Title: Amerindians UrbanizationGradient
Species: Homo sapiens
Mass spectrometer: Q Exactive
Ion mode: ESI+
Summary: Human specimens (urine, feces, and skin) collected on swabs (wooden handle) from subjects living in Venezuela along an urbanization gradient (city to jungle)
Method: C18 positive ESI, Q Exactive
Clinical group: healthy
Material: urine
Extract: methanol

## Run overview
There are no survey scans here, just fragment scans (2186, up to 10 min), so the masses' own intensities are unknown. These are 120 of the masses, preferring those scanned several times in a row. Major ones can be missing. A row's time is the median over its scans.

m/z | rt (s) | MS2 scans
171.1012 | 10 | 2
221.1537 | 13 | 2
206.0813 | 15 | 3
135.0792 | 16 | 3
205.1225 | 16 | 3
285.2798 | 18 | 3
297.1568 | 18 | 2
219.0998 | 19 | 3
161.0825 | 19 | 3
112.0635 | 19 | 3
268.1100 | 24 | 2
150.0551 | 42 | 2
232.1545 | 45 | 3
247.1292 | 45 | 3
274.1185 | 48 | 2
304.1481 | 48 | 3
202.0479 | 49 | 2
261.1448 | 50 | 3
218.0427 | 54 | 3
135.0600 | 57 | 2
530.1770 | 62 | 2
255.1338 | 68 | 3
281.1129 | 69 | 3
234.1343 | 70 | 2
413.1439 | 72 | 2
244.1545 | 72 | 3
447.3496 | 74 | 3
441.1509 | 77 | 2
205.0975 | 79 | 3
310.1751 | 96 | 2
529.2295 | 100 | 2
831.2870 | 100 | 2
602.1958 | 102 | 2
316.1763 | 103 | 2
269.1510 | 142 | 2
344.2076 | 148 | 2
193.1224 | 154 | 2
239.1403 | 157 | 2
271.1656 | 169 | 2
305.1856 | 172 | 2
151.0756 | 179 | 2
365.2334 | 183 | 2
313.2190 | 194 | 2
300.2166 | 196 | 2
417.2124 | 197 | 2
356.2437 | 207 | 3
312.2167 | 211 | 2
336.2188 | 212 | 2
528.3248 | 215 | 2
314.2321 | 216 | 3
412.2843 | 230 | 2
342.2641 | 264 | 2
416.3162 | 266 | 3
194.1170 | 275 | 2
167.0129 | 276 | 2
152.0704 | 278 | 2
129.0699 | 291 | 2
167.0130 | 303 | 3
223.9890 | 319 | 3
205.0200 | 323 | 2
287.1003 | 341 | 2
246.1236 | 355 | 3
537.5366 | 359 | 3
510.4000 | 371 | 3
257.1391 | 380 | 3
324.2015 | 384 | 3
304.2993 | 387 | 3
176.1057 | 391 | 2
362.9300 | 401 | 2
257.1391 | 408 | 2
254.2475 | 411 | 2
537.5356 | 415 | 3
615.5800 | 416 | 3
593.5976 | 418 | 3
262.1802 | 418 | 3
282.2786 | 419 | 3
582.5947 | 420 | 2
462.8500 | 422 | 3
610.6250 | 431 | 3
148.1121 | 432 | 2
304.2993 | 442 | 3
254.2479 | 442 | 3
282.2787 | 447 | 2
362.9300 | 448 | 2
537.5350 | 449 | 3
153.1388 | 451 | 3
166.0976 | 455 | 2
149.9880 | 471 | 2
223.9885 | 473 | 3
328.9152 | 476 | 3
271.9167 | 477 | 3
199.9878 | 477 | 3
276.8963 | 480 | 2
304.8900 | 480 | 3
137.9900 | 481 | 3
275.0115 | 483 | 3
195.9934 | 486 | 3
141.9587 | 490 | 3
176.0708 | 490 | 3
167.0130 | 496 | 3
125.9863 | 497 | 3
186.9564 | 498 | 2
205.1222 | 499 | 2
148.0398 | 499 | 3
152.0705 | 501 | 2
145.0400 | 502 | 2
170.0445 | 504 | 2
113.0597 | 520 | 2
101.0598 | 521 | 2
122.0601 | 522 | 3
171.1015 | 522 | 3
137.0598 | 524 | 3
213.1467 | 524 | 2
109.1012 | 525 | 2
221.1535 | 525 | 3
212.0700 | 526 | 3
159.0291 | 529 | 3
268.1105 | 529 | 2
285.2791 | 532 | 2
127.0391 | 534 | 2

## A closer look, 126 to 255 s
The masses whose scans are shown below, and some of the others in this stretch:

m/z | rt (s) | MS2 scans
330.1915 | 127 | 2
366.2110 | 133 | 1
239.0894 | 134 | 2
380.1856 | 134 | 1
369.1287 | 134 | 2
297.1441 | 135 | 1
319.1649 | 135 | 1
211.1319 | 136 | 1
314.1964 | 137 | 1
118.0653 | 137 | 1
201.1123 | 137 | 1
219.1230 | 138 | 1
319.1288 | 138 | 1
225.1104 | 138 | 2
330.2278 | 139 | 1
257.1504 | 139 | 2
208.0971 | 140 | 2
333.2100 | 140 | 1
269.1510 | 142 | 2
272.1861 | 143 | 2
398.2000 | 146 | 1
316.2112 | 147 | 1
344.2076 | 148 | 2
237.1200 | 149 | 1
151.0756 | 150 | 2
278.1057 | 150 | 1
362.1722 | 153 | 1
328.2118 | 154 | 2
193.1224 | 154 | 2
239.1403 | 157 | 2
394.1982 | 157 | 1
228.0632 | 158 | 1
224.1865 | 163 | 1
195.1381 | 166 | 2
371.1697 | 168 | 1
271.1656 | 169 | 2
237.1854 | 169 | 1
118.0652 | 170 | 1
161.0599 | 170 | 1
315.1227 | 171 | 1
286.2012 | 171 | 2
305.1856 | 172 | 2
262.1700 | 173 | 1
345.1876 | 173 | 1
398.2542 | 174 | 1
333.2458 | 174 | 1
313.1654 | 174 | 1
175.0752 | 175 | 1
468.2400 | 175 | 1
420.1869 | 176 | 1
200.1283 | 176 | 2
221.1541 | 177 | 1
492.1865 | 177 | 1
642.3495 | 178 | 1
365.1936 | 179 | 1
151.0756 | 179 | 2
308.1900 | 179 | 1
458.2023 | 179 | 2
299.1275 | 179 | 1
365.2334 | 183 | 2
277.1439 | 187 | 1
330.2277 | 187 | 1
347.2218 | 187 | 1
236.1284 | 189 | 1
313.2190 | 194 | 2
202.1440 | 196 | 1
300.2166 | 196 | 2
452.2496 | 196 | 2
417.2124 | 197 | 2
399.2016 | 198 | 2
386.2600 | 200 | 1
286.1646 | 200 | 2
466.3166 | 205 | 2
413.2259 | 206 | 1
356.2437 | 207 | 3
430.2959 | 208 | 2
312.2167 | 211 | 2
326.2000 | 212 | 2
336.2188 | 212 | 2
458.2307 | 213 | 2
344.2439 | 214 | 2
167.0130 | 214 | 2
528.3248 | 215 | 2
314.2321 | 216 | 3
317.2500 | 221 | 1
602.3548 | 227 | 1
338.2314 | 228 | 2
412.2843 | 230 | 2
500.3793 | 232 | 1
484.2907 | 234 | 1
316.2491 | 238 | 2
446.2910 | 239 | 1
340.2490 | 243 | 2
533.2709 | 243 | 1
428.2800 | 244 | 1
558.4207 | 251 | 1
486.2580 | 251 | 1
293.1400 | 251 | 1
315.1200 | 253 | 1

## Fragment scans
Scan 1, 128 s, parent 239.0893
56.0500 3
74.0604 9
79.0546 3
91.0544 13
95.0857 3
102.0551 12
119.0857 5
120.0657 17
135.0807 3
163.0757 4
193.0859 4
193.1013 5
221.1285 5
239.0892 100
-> Composition C10H16NaO5+; not identified further. Another ion of the same compound would help confirm this.

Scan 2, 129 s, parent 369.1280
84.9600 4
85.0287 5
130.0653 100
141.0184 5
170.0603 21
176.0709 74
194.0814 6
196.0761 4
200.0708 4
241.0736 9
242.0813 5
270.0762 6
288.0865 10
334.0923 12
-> Tentative composition C16H21N2O8+. This scan alone may not settle the call. Confidence 0.67.
Fragment ions:
- m/z 334.0923 C16H16NO7+ (loss of H2O + NH3)
- m/z 288.0865 C15H14NO5+
- m/z 270.0762 C15H12NO4+
- m/z 242.0813 C14H12NO3+
- m/z 200.0708 C12H10NO2+
- m/z 194.0814 C10H12NO3+
- m/z 176.0709 C10H10NO2+
- m/z 170.0603 C11H8NO+
- m/z 141.0184 C6H5O4+
- m/z 130.0653 C9H8N+
- m/z 85.0287 C4H5O2+
Ranked candidates for C16H17NO8 [M+NH4]+:
- Indolylacetylglucuronide, O=C(Cc1c[nH]c2ccccc12)OC1OC(C(=O)O)C(O)C(O)C1O, p=8%
- O=C(O)Cc1cn(C2OC(C(=O)O)C(O)C(O)C2O)c2ccccc12 (in silico), p=3%
- other, p=89%

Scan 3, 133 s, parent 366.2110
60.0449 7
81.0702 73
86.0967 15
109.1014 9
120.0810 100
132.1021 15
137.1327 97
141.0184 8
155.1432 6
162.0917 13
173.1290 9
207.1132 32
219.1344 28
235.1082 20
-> Tentative composition C16H32NO8+. This scan alone may not settle the call. Confidence 0.72.
Fragment ions:
- m/z 162.0917 C10H12NO+
- m/z 155.1432 C10H19O+
- m/z 141.0184 C6H5O4+
- m/z 137.1327 C10H17+
- m/z 109.1014 C8H13+
- m/z 81.0702 C6H9+

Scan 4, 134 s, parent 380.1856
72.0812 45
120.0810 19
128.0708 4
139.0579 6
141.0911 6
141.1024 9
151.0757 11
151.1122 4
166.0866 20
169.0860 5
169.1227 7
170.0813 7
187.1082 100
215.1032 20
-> Formula candidates: C15H30N3O6S+, score 0.51. The first would be C15H29N3O6S as [M+H]+. If C15H30N3O6S+: assigned product ions: 215.1032 C9H15N2O4+, 187.1082 C8H15N2O3+, 170.0813 C8H12NO3+, 169.1227 C10H17O2+, 169.0860 C9H13O3+, 166.0866 C9H12NO2+, 151.1122 C10H15O+, 151.0757 C9H11O2+, 141.1024 C7H13N2O+, 141.0911 C8H13O2+, 139.0579 C8H11S+, 128.0708 C6H10NO2+, 120.0810 C8H10N+, 72.0812 C4H10N+.

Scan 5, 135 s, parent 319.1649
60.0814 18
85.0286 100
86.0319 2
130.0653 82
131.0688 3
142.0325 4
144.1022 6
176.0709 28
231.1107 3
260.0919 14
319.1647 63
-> [M+H]+ of C17H22N2O4, probably C[N+](C)(C)CC(CC(=O)[O-])OC(=O)Cc1c[nH]c2ccccc12. Confidence 0.72.
Fragment ions:
- m/z 319.1647 precursor
- m/z 260.0919 C14H14NO4+ (loss of C3H9N)
- m/z 176.0709 C10H10NO2+ (*OC(=O)Cc1c[nH]c2ccccc12)
- m/z 144.1022 C7H14NO2+ (*C(CC(=O)[O-])C[N+](C)(C)C)
- m/z 130.0653 C9H8N+ indolylmethyl (quinolinium)
- m/z 85.0286 C4H5O2+ acylcarnitine marker
- m/z 60.0814 C3H10N+ protonated trimethylamine
Ranked candidates for C17H22N2O4 [M+H]+:
- C[N+](C)(C)CC(CC(=O)[O-])OC(=O)Cc1c[nH]c2ccccc12, p=72%
- other, p=28%

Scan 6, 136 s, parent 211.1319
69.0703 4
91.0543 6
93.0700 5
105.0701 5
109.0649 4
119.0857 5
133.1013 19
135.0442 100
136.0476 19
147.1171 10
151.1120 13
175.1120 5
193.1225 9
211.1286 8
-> Tentative composition C12H19O3+. This scan alone may not settle the call. Much of the strong signal is not assigned to this ion.

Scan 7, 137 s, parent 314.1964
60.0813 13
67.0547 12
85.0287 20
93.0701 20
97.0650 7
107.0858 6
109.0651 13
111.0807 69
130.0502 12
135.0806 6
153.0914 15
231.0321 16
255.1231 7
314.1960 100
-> Tentative composition C16H28NO5+. This scan alone may not settle the call. Confidence 0.72.
Fragment ions:
- m/z 314.1960 precursor
- m/z 255.1231 C13H19O5+ (loss of C3H9N)
- m/z 153.0914 C9H13O2+
- m/z 135.0806 C9H11O+
- m/z 130.0502 C5H8NO3+
- m/z 111.0807 C7H11O+
- m/z 109.0651 C7H9O+
- m/z 107.0858 C8H11+
- m/z 97.0650 C6H9O+
- m/z 93.0701 C7H9+
- m/z 85.0287 C4H5O2+
- m/z 67.0547 C5H7+
- m/z 60.0813 C3H10N+

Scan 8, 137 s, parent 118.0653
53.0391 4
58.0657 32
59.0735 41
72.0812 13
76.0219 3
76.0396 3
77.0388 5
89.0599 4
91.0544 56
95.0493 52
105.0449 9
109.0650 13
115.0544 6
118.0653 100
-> Composition C8H8N+; not identified further.

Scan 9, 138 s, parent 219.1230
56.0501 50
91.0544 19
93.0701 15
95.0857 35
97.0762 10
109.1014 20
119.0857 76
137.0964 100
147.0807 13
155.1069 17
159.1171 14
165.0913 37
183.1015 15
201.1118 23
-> Tentatively 4-hydroxydecanedioic acid, O=C(O)CCCCCC(O)CCC(=O)O or a related isomer (C10H18O5, [M+H]+). Confidence 0.66.
Fragment ions:
- m/z 201.1118 C10H17O4+ (loss of H2O)
- m/z 183.1015 C10H15O3+ (loss of 2 H2O)
- m/z 165.0913 C10H13O2+ (loss of 3 H2O)
- m/z 155.1069 C9H15O2+ (loss of CH2O2 + H2O)
- m/z 147.0807 C10H11O+
- m/z 137.0964 C9H13O+
- m/z 119.0857 C9H11+
- m/z 109.1014 C8H13+
- m/z 95.0857 C7H11+
- m/z 93.0701 C7H9+
- m/z 91.0544 C7H7+

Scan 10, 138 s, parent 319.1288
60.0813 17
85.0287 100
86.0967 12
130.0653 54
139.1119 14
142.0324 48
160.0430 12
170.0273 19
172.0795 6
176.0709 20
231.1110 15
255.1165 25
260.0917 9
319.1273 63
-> Fragments with one fitting formula: 139.1119 C9H15O+, 130.0653 C9H8N+, 86.0967 C5H12N+, 85.0287 C4H5O2+, 60.0813 C3H10N+. Commonly read as 130.0653 (indole methylene), 85.0287 (the acylcarnitine marker), though other structures fit.

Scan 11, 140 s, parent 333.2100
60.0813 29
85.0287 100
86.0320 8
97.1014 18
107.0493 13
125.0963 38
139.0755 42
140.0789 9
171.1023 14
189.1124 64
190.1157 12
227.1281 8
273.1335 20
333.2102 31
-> A weak lead: CAR 9:1;O2, C16H29NO6, [M+H]+. The selected precursor is its M+1 isotope peak. Confidence 0.63.

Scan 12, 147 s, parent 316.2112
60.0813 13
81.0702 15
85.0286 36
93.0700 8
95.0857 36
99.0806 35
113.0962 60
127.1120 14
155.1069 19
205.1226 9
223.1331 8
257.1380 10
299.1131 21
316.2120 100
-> Fragments are those of a acylcarnitine. Mass fits CAR 9:1;O, C16H29NO5, as [M+H]+.
Fragment ions:
- m/z 316.2120 precursor
- m/z 257.1380 C13H21O5+ (loss of C3H9N)
- m/z 223.1331 C13H19O3+
- m/z 205.1226 C13H17O2+
- m/z 155.1069 C9H15O2+
- m/z 127.1120 C8H15O+
- m/z 113.0962 C7H13O+
- m/z 99.0806 C6H11O+
- m/z 95.0857 C7H11+
- m/z 93.0700 C7H9+
- m/z 85.0286 C4H5O2+
- m/z 81.0702 C6H9+
- m/z 60.0813 C3H10N+

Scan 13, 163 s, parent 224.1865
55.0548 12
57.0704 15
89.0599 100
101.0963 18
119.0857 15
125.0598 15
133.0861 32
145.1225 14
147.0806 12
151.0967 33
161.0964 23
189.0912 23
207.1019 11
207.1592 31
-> [M+NH4]+ of C10H22O4, probably Triethylene glycol monobutyl ether, CCCCOCCOCCOCCO. Confidence 0.87. Class: Organooxygen compounds. This scan alone may not settle the call.
Fragment ions:
- m/z 207.1592 C10H23O4+ (loss of NH3)
- m/z 151.0967 C6H15O4+ (*OCCOCCOCCO)
- m/z 145.1225 C8H17O2+ (*CCOCCOCCCC)
- m/z 119.0857 C9H11+
- m/z 101.0963 C6H13O+ (*CCOCCCC)
- m/z 89.0599 C4H9O2+ (*CCOCCO)
- m/z 57.0704 C4H9+ (*CCCC)
- m/z 55.0548 C4H7+
Ranked candidates for C10H22O4 [M+NH4]+:
- Triethylene glycol monobutyl ether, CCCCOCCOCCOCCO, p=87%
- other, p=13%

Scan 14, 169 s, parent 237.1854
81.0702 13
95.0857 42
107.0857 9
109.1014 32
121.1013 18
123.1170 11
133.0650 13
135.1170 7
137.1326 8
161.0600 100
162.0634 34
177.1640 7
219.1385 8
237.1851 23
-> Composition C15H25O2+; not identified further. Much of the strong signal is not assigned to this ion.

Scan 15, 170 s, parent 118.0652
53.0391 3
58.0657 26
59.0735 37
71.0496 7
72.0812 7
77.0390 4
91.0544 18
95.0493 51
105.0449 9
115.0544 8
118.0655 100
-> Composition C8H8N+; not identified further.

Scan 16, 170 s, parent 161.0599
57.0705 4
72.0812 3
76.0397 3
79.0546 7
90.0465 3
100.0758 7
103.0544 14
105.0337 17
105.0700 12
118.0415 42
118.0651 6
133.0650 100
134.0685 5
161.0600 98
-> Ion C10H9O2+, likely [M+H-H2O]+ of C10H10O3; structure open. Confidence 0.80.
Fragment ions:
- m/z 161.0600 precursor
- m/z 133.0650 C9H9O+ (loss of CO)
- m/z 118.0415 C8H6O+•
- m/z 105.0700 C8H9+ (loss of C2O2)
- m/z 105.0337 C7H5O+ (loss of C3H4O)
- m/z 103.0544 C8H7+ (loss of C2H2O2)
- m/z 79.0546 C6H7+ (loss of C4H2O2)
Ranked candidates for C10H10O3 [M+H-H2O]+:
- 3-Methoxycinnamic acid, COc1cccc(C=CC(=O)O)c1, p=10%
- other, p=90%

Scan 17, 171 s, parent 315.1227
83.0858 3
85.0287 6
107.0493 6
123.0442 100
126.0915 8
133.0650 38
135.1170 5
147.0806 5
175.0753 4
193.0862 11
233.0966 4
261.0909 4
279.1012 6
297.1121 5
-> Tentative composition C18H19O5+. Confidence 0.83. Class: Furanoid lignans.
Fragment ions:
- m/z 297.1121 C18H17O4+ (loss of H2O)
- m/z 279.1012 C18H15O3+ (loss of 2 H2O)
- m/z 261.0909 C18H13O2+ (loss of 3 H2O)
- m/z 193.0862 C11H13O3+
- m/z 175.0753 C11H11O2+
- m/z 147.0806 C10H11O+
- m/z 135.1170 C10H15+
- m/z 133.0650 C9H9O+
- m/z 123.0442 C7H7O2+
- m/z 107.0493 C7H7O+
- m/z 85.0287 C4H5O2+

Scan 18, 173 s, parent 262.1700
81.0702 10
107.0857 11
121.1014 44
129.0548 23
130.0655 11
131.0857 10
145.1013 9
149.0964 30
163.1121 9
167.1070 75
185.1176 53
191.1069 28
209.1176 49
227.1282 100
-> Fragments with one fitting formula: 81.0702 C6H9+.

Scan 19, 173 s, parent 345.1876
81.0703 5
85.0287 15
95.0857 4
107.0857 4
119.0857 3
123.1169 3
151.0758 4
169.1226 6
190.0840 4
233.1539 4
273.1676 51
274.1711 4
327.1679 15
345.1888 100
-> Tentative composition C15H30NaO7+. Another ion of the same compound would help confirm this. Confidence 0.57.
Fragment ions:
- m/z 345.1888 precursor
- m/z 273.1676 C12H26NaO5+ (loss of C3H4O2)
- m/z 169.1226 C10H17O2+
- m/z 151.0758 C9H11O2+
- m/z 123.1169 C9H15+
- m/z 119.0857 C9H11+
- m/z 107.0857 C8H11+
- m/z 95.0857 C7H11+
- m/z 85.0287 C4H5O2+
- m/z 81.0703 C6H9+

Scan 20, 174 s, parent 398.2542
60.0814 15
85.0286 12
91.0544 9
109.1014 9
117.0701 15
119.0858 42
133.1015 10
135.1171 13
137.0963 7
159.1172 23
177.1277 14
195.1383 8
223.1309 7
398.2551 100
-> Ion C21H36NO6+, likely [M+H]+ of C21H35NO6; structure open. Confidence 0.76.
Fragment ions:
- m/z 398.2551 precursor
- m/z 195.1383 C12H19O2+
- m/z 177.1277 C12H17O+
- m/z 159.1172 C12H15+
- m/z 137.0963 C9H13O+
- m/z 135.1171 C10H15+
- m/z 133.1015 C10H13+
- m/z 119.0858 C9H11+
- m/z 117.0701 C9H9+
- m/z 109.1014 C8H13+
- m/z 91.0544 C7H7+
- m/z 85.0286 C4H5O2+
- m/z 60.0814 C3H10N+

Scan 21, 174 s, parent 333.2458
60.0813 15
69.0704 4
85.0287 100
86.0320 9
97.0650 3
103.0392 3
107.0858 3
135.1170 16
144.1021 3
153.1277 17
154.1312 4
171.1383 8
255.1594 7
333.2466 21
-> Fragments with one fitting formula: 171.1383 C10H19O2+, 85.0287 C4H5O2+, 60.0813 C3H10N+. Commonly read as 85.0287 (the acylcarnitine marker), though other structures fit.

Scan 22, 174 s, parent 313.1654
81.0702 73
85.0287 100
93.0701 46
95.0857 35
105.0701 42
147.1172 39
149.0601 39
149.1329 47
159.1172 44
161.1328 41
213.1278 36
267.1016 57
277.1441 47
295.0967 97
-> Ion C16H25O6+, likely [M+H]+ of C16H24O6; structure open. Confidence 0.74.
Fragment ions:
- m/z 277.1441 C16H21O4+ (loss of 2 H2O)
- m/z 213.1278 C15H17O+
- m/z 161.1328 C12H17+
- m/z 159.1172 C12H15+
- m/z 149.1329 C11H17+
- m/z 149.0601 C9H9O2+
- m/z 147.1172 C11H15+
- m/z 105.0701 C8H9+
- m/z 95.0857 C7H11+
- m/z 93.0701 C7H9+
- m/z 85.0287 C4H5O2+
- m/z 81.0702 C6H9+

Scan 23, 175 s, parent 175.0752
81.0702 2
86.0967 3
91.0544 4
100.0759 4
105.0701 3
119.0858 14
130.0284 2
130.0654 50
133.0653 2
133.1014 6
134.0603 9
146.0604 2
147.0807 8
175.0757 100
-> Tentative composition C11H11O2+.

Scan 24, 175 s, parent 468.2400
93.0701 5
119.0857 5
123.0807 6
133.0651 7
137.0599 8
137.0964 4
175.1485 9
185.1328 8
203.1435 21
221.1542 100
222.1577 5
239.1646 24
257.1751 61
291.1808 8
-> Fragments with one fitting formula: 123.0807 C8H11O+, 93.0701 C7H9+. Formula candidates: C27H34NO6+, score 0.20.

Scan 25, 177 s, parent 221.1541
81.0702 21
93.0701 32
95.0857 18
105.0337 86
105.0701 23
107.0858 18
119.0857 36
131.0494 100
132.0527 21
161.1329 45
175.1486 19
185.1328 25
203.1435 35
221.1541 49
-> Composition C14H21O2+; not identified further. Confidence 1.00.
Fragment ions:
- m/z 221.1541 precursor
- m/z 203.1435 C14H19O+ (loss of H2O)
- m/z 185.1328 C14H17+ (loss of 2 H2O)
- m/z 175.1486 C13H19+ (loss of CH2O2)
- m/z 161.1329 C12H17+ (loss of C2H4O2)
- m/z 119.0857 C9H11+
- m/z 107.0858 C8H11+
- m/z 105.0701 C8H9+
- m/z 105.0337 C7H5O+
- m/z 95.0857 C7H11+
- m/z 93.0701 C7H9+
- m/z 81.0702 C6H9+

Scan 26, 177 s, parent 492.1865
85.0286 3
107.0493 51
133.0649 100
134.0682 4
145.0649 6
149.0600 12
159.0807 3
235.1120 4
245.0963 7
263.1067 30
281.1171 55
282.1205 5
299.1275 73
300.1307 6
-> Tentatively Enterolactone 3''-glucuronide, O=C1OCC(Cc2cccc(OC3OC(C(=O)O)C(O)C(O)C3O)c2)C1Cc1cccc(O)c1 or a related isomer (C24H26O10, [M+NH4]+). Confidence 0.52. Class: Lignan glycosides.
Fragment ions:
- m/z 299.1275 C18H19O4+
- m/z 281.1171 C18H17O3+
- m/z 263.1067 C18H15O2+
- m/z 245.0963 C18H13O+
- m/z 149.0600 C9H9O2+
- m/z 145.0649 C10H9O+
- m/z 133.0649 C9H9O+
- m/z 107.0493 C7H7O+
Ranked candidates for C24H26O10 [M+NH4]+:
- Enterolactone 3''-glucuronide, O=C1OCC(Cc2cccc(OC3OC(C(=O)O)C(O)C(O)C3O)c2)C1Cc1cccc(O)c1, p=26%
- Enterolactone 3'-glucuronide, O=C1OCC(Cc2cccc(O)c2)C1Cc1cccc(OC2OC(C(=O)O)C(O)C(O)C2O)c1, p=24%
- other, p=50%

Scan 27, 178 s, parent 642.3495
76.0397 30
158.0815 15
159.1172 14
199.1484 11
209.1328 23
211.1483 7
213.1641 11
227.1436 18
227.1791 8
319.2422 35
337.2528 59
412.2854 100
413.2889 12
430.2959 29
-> Tentatively CC(CCC(=O)NCC(=O)O)C1CCC2C3C(O)CC4CC(OC5OC(C(=O)O)C(O)C(O)C5O)CCC4(C)C3CC(O)C12C or a related isomer (C32H51NO12, [M+H]+). Confidence 0.52. Class: Steroids and steroid derivatives.
Fragment ions:
- m/z 430.2959 C26H40NO4+
- m/z 412.2854 C26H38NO3+
- m/z 337.2528 C24H33O+
- m/z 319.2422 C24H31+
- m/z 227.1791 C17H23+
- m/z 227.1436 C16H19O+
- m/z 213.1641 C16H21+
- m/z 211.1483 C16H19+
- m/z 209.1328 C16H17+
- m/z 199.1484 C15H19+
- m/z 159.1172 C12H15+
- m/z 158.0815 C7H12NO3+
- m/z 76.0397 C2H6NO2+
Ranked candidates for C32H51NO12 [M+H]+:
- CC(CCC(=O)NCC(=O)O)C1CCC2C3C(O)CC4CC(OC5OC(C(=O)O)C(O)C(O)C5O)CCC4(C)C3CC(O)C12C, p=13%
- CC(CCC(=O)NCC(=O)O)C1CCC2C3CCC4CC(OC5OC(C(=O)O)C(O)C(O)C5O)CC(O)C4(C)C3CC(O)C12C, p=4%
- CC(CCC(=O)NCC(=O)O)C1CCC2C3C(O)CC4CC(O)CCC4(C)C3CC(OC3OC(C(=O)O)C(O)C(O)C3O)C12C (in silico), p=3%
- other, p=80%

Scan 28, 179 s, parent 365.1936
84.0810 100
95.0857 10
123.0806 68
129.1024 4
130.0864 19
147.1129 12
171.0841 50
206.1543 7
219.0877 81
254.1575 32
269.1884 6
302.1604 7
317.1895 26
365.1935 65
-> Ion C16H33N2O3S2+, likely [M+H]+ of C16H32N2O3S2; structure open. Confidence 0.78.
Fragment ions:
- m/z 365.1935 precursor
- m/z 317.1895 C15H29N2O3S+ (loss of CH4S)
- m/z 302.1604 C15H28NOS2+ (loss of CH5NO2)
- m/z 254.1575 C14H24NOS+
- m/z 219.0877 C10H19OS2+
- m/z 206.1543 C13H20NO+
- m/z 171.0841 C9H15OS+
- m/z 147.1129 C6H15N2O2+
- m/z 130.0864 C6H12NO2+
- m/z 129.1024 C6H13N2O+
- m/z 123.0806 C8H11O+
- m/z 95.0857 C7H11+
- m/z 84.0810 C5H10N+
Ranked candidates for C16H32N2O3S2 [M+H]+:
- CSCCC(CCCCC(=O)NCCCCC(N)C(=O)O)SC (in silico), p=18%
- other, p=82%

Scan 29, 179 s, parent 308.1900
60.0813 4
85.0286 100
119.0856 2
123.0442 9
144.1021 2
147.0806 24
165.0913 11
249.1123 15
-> Fragments with one fitting formula: 85.0286 C4H5O2+. Commonly read as 85.0286 (the acylcarnitine marker), though other structures fit. Formula candidates: C14H30NO4S+, score 0.47.

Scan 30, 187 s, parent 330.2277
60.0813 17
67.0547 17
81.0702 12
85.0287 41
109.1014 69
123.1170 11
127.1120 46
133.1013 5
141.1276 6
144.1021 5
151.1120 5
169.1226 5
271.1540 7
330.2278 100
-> Lipid: CAR 10:1;O (C17H31NO5, [M+H]+).
Fragment ions:
- m/z 330.2278 precursor
- m/z 271.1540 C14H23O5+ (loss of C3H9N)
- m/z 169.1226 C10H17O2+
- m/z 151.1120 C10H15O+
- m/z 144.1021 C7H14NO2+
- m/z 141.1276 C9H17O+
- m/z 133.1013 C10H13+
- m/z 127.1120 C8H15O+
- m/z 123.1170 C9H15+
- m/z 109.1014 C8H13+
- m/z 85.0287 C4H5O2+
- m/z 81.0702 C6H9+
- m/z 67.0547 C5H7+
- m/z 60.0813 C3H10N+

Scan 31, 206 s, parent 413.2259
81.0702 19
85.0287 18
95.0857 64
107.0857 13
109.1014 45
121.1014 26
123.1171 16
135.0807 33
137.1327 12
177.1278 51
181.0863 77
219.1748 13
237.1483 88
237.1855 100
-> Fragments with one fitting formula: 137.1327 C10H17+, 135.0807 C9H11O+, 123.1171 C9H15+, 121.1014 C9H13+, 109.1014 C8H13+, 107.0857 C8H11+, 95.0857 C7H11+, 85.0287 C4H5O2+, 81.0702 C6H9+.

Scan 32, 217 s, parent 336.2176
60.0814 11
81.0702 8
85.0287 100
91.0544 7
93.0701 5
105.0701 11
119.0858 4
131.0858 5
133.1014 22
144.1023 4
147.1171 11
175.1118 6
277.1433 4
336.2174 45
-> Composition C19H30NO4+; not identified further. Confidence 1.00.
Fragment ions:
- m/z 336.2174 precursor
- m/z 277.1433 C16H21O4+ (loss of C3H9N)
- m/z 175.1118 C12H15O+
- m/z 147.1171 C11H15+
- m/z 144.1023 C7H14NO2+
- m/z 133.1014 C10H13+
- m/z 131.0858 C10H11+
- m/z 105.0701 C8H9+
- m/z 93.0701 C7H9+
- m/z 91.0544 C7H7+
- m/z 85.0287 C4H5O2+
- m/z 81.0702 C6H9+
- m/z 60.0814 C3H10N+

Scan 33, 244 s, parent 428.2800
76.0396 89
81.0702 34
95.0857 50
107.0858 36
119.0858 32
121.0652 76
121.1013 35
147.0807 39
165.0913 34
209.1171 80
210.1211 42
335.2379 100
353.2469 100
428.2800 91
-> Tentative composition C26H38NO4+. Another ion of the same compound would help confirm this. Confidence 0.71.
Fragment ions:
- m/z 428.2800 precursor
- m/z 353.2469 C24H33O2+ (loss of C2H5NO2)
- m/z 335.2379 C24H31O+ (loss of C2H7NO3)
- m/z 209.1171 C12H17O3+
- m/z 165.0913 C10H13O2+
- m/z 147.0807 C10H11O+
- m/z 121.1013 C9H13+
- m/z 121.0652 C8H9O+
- m/z 119.0858 C9H11+
- m/z 107.0858 C8H11+
- m/z 95.0857 C7H11+
- m/z 81.0702 C6H9+
- m/z 76.0396 C2H6NO2+

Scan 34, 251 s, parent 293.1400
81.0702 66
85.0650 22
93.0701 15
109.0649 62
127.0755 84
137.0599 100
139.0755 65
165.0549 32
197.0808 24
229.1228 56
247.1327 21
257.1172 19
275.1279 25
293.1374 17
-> Composition C16H21O5+; not identified further. Confidence 0.99.
Fragment ions:
- m/z 293.1374 precursor
- m/z 275.1279 C16H19O4+ (loss of H2O)
- m/z 257.1172 C16H17O3+ (loss of 2 H2O)
- m/z 247.1327 C15H19O3+ (loss of CH2O2)
- m/z 229.1228 C15H17O2+ (loss of CH2O2 + H2O)
- m/z 197.0808 C10H13O4+ (loss of C6H8O)
- m/z 165.0549 C9H9O3+
- m/z 139.0755 C8H11O2+
- m/z 137.0599 C8H9O2+
- m/z 127.0755 C7H11O2+
- m/z 109.0649 C7H9O+
- m/z 93.0701 C7H9+
- m/z 85.0650 C5H9O+
- m/z 81.0702 C6H9+

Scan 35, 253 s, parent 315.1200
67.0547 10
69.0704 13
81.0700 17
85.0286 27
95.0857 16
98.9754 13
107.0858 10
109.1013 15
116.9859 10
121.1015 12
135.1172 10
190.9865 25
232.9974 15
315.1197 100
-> Composition C16H20NaO5+; not identified further. Another ion of the same compound would help confirm this. Confidence 0.95.
Fragment ions:
- m/z 315.1197 precursor
- m/z 135.1172 C10H15+
- m/z 121.1015 C9H13+
- m/z 109.1013 C8H13+
- m/z 107.0858 C8H11+
- m/z 95.0857 C7H11+
- m/z 85.0286 C4H5O2+
- m/z 81.0700 C6H9+
- m/z 69.0704 C5H9+
- m/z 67.0547 C5H7+

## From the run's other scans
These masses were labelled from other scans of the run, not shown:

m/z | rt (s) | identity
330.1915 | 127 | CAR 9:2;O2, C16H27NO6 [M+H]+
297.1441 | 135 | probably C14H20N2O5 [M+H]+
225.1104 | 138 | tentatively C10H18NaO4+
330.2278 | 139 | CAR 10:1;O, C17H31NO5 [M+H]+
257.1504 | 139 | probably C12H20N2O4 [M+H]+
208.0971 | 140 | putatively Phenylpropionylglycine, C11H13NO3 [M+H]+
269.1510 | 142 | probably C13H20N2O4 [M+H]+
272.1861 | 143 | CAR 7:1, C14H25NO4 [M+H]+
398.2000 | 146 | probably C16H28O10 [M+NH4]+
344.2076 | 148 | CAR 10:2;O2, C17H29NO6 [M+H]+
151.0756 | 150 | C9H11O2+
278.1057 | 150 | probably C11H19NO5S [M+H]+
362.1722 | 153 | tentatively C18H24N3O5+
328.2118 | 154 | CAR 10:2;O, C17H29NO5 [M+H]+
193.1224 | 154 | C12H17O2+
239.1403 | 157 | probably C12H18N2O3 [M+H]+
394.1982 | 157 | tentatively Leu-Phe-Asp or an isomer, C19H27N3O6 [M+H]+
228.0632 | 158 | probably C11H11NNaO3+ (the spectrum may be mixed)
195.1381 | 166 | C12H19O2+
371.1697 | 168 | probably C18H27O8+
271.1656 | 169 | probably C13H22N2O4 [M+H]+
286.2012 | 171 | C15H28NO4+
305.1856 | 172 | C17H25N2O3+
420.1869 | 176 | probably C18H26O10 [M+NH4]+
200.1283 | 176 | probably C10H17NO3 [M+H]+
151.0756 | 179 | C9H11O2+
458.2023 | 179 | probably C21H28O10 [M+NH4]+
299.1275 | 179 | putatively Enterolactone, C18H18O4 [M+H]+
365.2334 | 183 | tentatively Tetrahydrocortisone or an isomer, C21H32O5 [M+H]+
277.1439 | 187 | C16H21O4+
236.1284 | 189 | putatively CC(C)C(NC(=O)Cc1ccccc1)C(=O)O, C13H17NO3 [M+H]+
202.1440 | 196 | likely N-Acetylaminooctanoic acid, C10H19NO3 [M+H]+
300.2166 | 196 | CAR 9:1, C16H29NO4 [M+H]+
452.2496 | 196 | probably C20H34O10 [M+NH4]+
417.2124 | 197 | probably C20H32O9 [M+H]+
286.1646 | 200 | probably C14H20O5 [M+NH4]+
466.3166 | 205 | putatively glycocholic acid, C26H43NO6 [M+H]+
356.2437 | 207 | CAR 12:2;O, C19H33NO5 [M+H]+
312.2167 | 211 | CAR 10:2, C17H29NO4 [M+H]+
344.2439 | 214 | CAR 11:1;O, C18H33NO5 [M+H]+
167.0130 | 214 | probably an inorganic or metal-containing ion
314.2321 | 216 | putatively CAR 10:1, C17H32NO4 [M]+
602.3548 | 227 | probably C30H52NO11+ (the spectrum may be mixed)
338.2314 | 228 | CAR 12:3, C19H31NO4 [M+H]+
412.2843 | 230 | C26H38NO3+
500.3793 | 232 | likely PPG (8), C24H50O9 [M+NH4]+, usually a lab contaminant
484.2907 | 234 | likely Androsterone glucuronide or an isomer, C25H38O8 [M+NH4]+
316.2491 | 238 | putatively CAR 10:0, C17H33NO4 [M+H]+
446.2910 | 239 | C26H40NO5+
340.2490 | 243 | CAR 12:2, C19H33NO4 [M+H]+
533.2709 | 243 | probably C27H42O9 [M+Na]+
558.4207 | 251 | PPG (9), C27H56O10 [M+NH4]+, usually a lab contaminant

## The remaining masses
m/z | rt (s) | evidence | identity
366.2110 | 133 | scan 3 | tentatively C16H32NO8+
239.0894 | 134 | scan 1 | probably C10H16NaO5+
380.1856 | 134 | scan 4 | unknown
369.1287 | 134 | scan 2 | tentatively C16H21N2O8+
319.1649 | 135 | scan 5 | likely C[N+](C)(C)CC(CC(=O)[O-])OC(=O)Cc1c[nH]c2ccccc12, C17H22N2O4 [M+H]+
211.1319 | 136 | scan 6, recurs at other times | tentatively C12H19O3+ (the spectrum may be mixed) (perhaps background, or a peak's tail)
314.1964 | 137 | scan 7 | tentatively C16H28NO5+
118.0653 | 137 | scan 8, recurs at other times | probably C8H8N+ (perhaps background, or a peak's tail)
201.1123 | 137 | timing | probably [M+H-H2O]+ of the molecule that gives 219.1230 (tentatively 4-hydroxydecanedioic acid or an isomer)
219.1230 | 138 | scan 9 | tentatively 4-hydroxydecanedioic acid or an isomer, C10H18O5 [M+H]+
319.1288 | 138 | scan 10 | unknown
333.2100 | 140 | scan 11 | perhaps an isotope peak of C16H30NO6+
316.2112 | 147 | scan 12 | CAR 9:1;O, C16H29NO5 [M+H]+
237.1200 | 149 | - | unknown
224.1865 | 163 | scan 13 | likely Triethylene glycol monobutyl ether, C10H22O4 [M+NH4]+, usually a lab contaminant
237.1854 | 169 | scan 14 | probably C15H25O2+ (the spectrum may be mixed)
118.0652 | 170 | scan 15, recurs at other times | probably C8H8N+ (perhaps background, or a peak's tail)
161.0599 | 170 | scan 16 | probably C10H10O3 [M+H-H2O]+
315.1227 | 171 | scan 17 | tentatively C18H19O5+
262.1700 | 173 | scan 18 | unknown
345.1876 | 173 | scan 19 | tentatively C15H30NaO7+
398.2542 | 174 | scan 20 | probably C21H35NO6 [M+H]+
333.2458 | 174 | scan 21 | unknown
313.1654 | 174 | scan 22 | probably C16H24O6 [M+H]+
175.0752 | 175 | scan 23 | tentatively C11H11O2+
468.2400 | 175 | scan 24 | unknown
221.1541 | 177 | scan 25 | C14H21O2+
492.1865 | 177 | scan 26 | tentatively Enterolactone 3''-glucuronide or an isomer, C24H26O10 [M+NH4]+
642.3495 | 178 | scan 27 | tentatively CC(CCC(=O)NCC(=O)O)C1CCC2C3C(O)CC4CC(OC5OC(C(=O)O)C(O)C(O)C5O)CCC4(C)C3CC(O)C12C or an isomer, C32H51NO12 [M+H]+
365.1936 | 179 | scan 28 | probably C16H32N2O3S2 [M+H]+
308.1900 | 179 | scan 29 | unknown
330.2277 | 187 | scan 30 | CAR 10:1;O, C17H31NO5 [M+H]+
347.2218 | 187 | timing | probably [M+H-H2O]+ of the molecule that gives 365.2334 (tentatively Tetrahydrocortisone or an isomer)
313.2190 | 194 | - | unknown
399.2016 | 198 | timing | probably [M+H-H2O]+ of the molecule that gives 417.2124 (C20H32O9)
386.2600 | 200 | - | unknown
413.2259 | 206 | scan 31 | unknown
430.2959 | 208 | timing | probably [M+H-2H2O]+ of the molecule that gives 466.3166 (putatively glycocholic acid)
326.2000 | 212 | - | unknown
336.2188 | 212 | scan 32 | C19H30NO4+
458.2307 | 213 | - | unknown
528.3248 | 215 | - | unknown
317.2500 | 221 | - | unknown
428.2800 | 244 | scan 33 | tentatively C26H38NO4+
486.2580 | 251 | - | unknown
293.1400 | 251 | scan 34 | C16H21O5+
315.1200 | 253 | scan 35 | probably C16H20NaO5+

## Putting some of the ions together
- At 138 s, 2 masses probably come from one molecule, tentatively 4-hydroxydecanedioic acid or an isomer (C10H18O5): 219.1230 [M+H]+ and 201.1123 [M+H-H2O]+.
- At 183 s, 2 masses probably come from one molecule, tentatively Tetrahydrocortisone or an isomer (C21H32O5): 365.2334 [M+H]+ and 347.2218 [M+H-H2O]+.
- At 197 s, 2 masses probably come from one molecule, C20H32O9: 417.2124 [M+H]+ and 399.2016 [M+H-H2O]+.
- At 205 s, 2 masses probably come from one molecule, putatively glycocholic acid (C26H43NO6): 466.3166 [M+H]+ and 430.2959 [M+H-2H2O]+.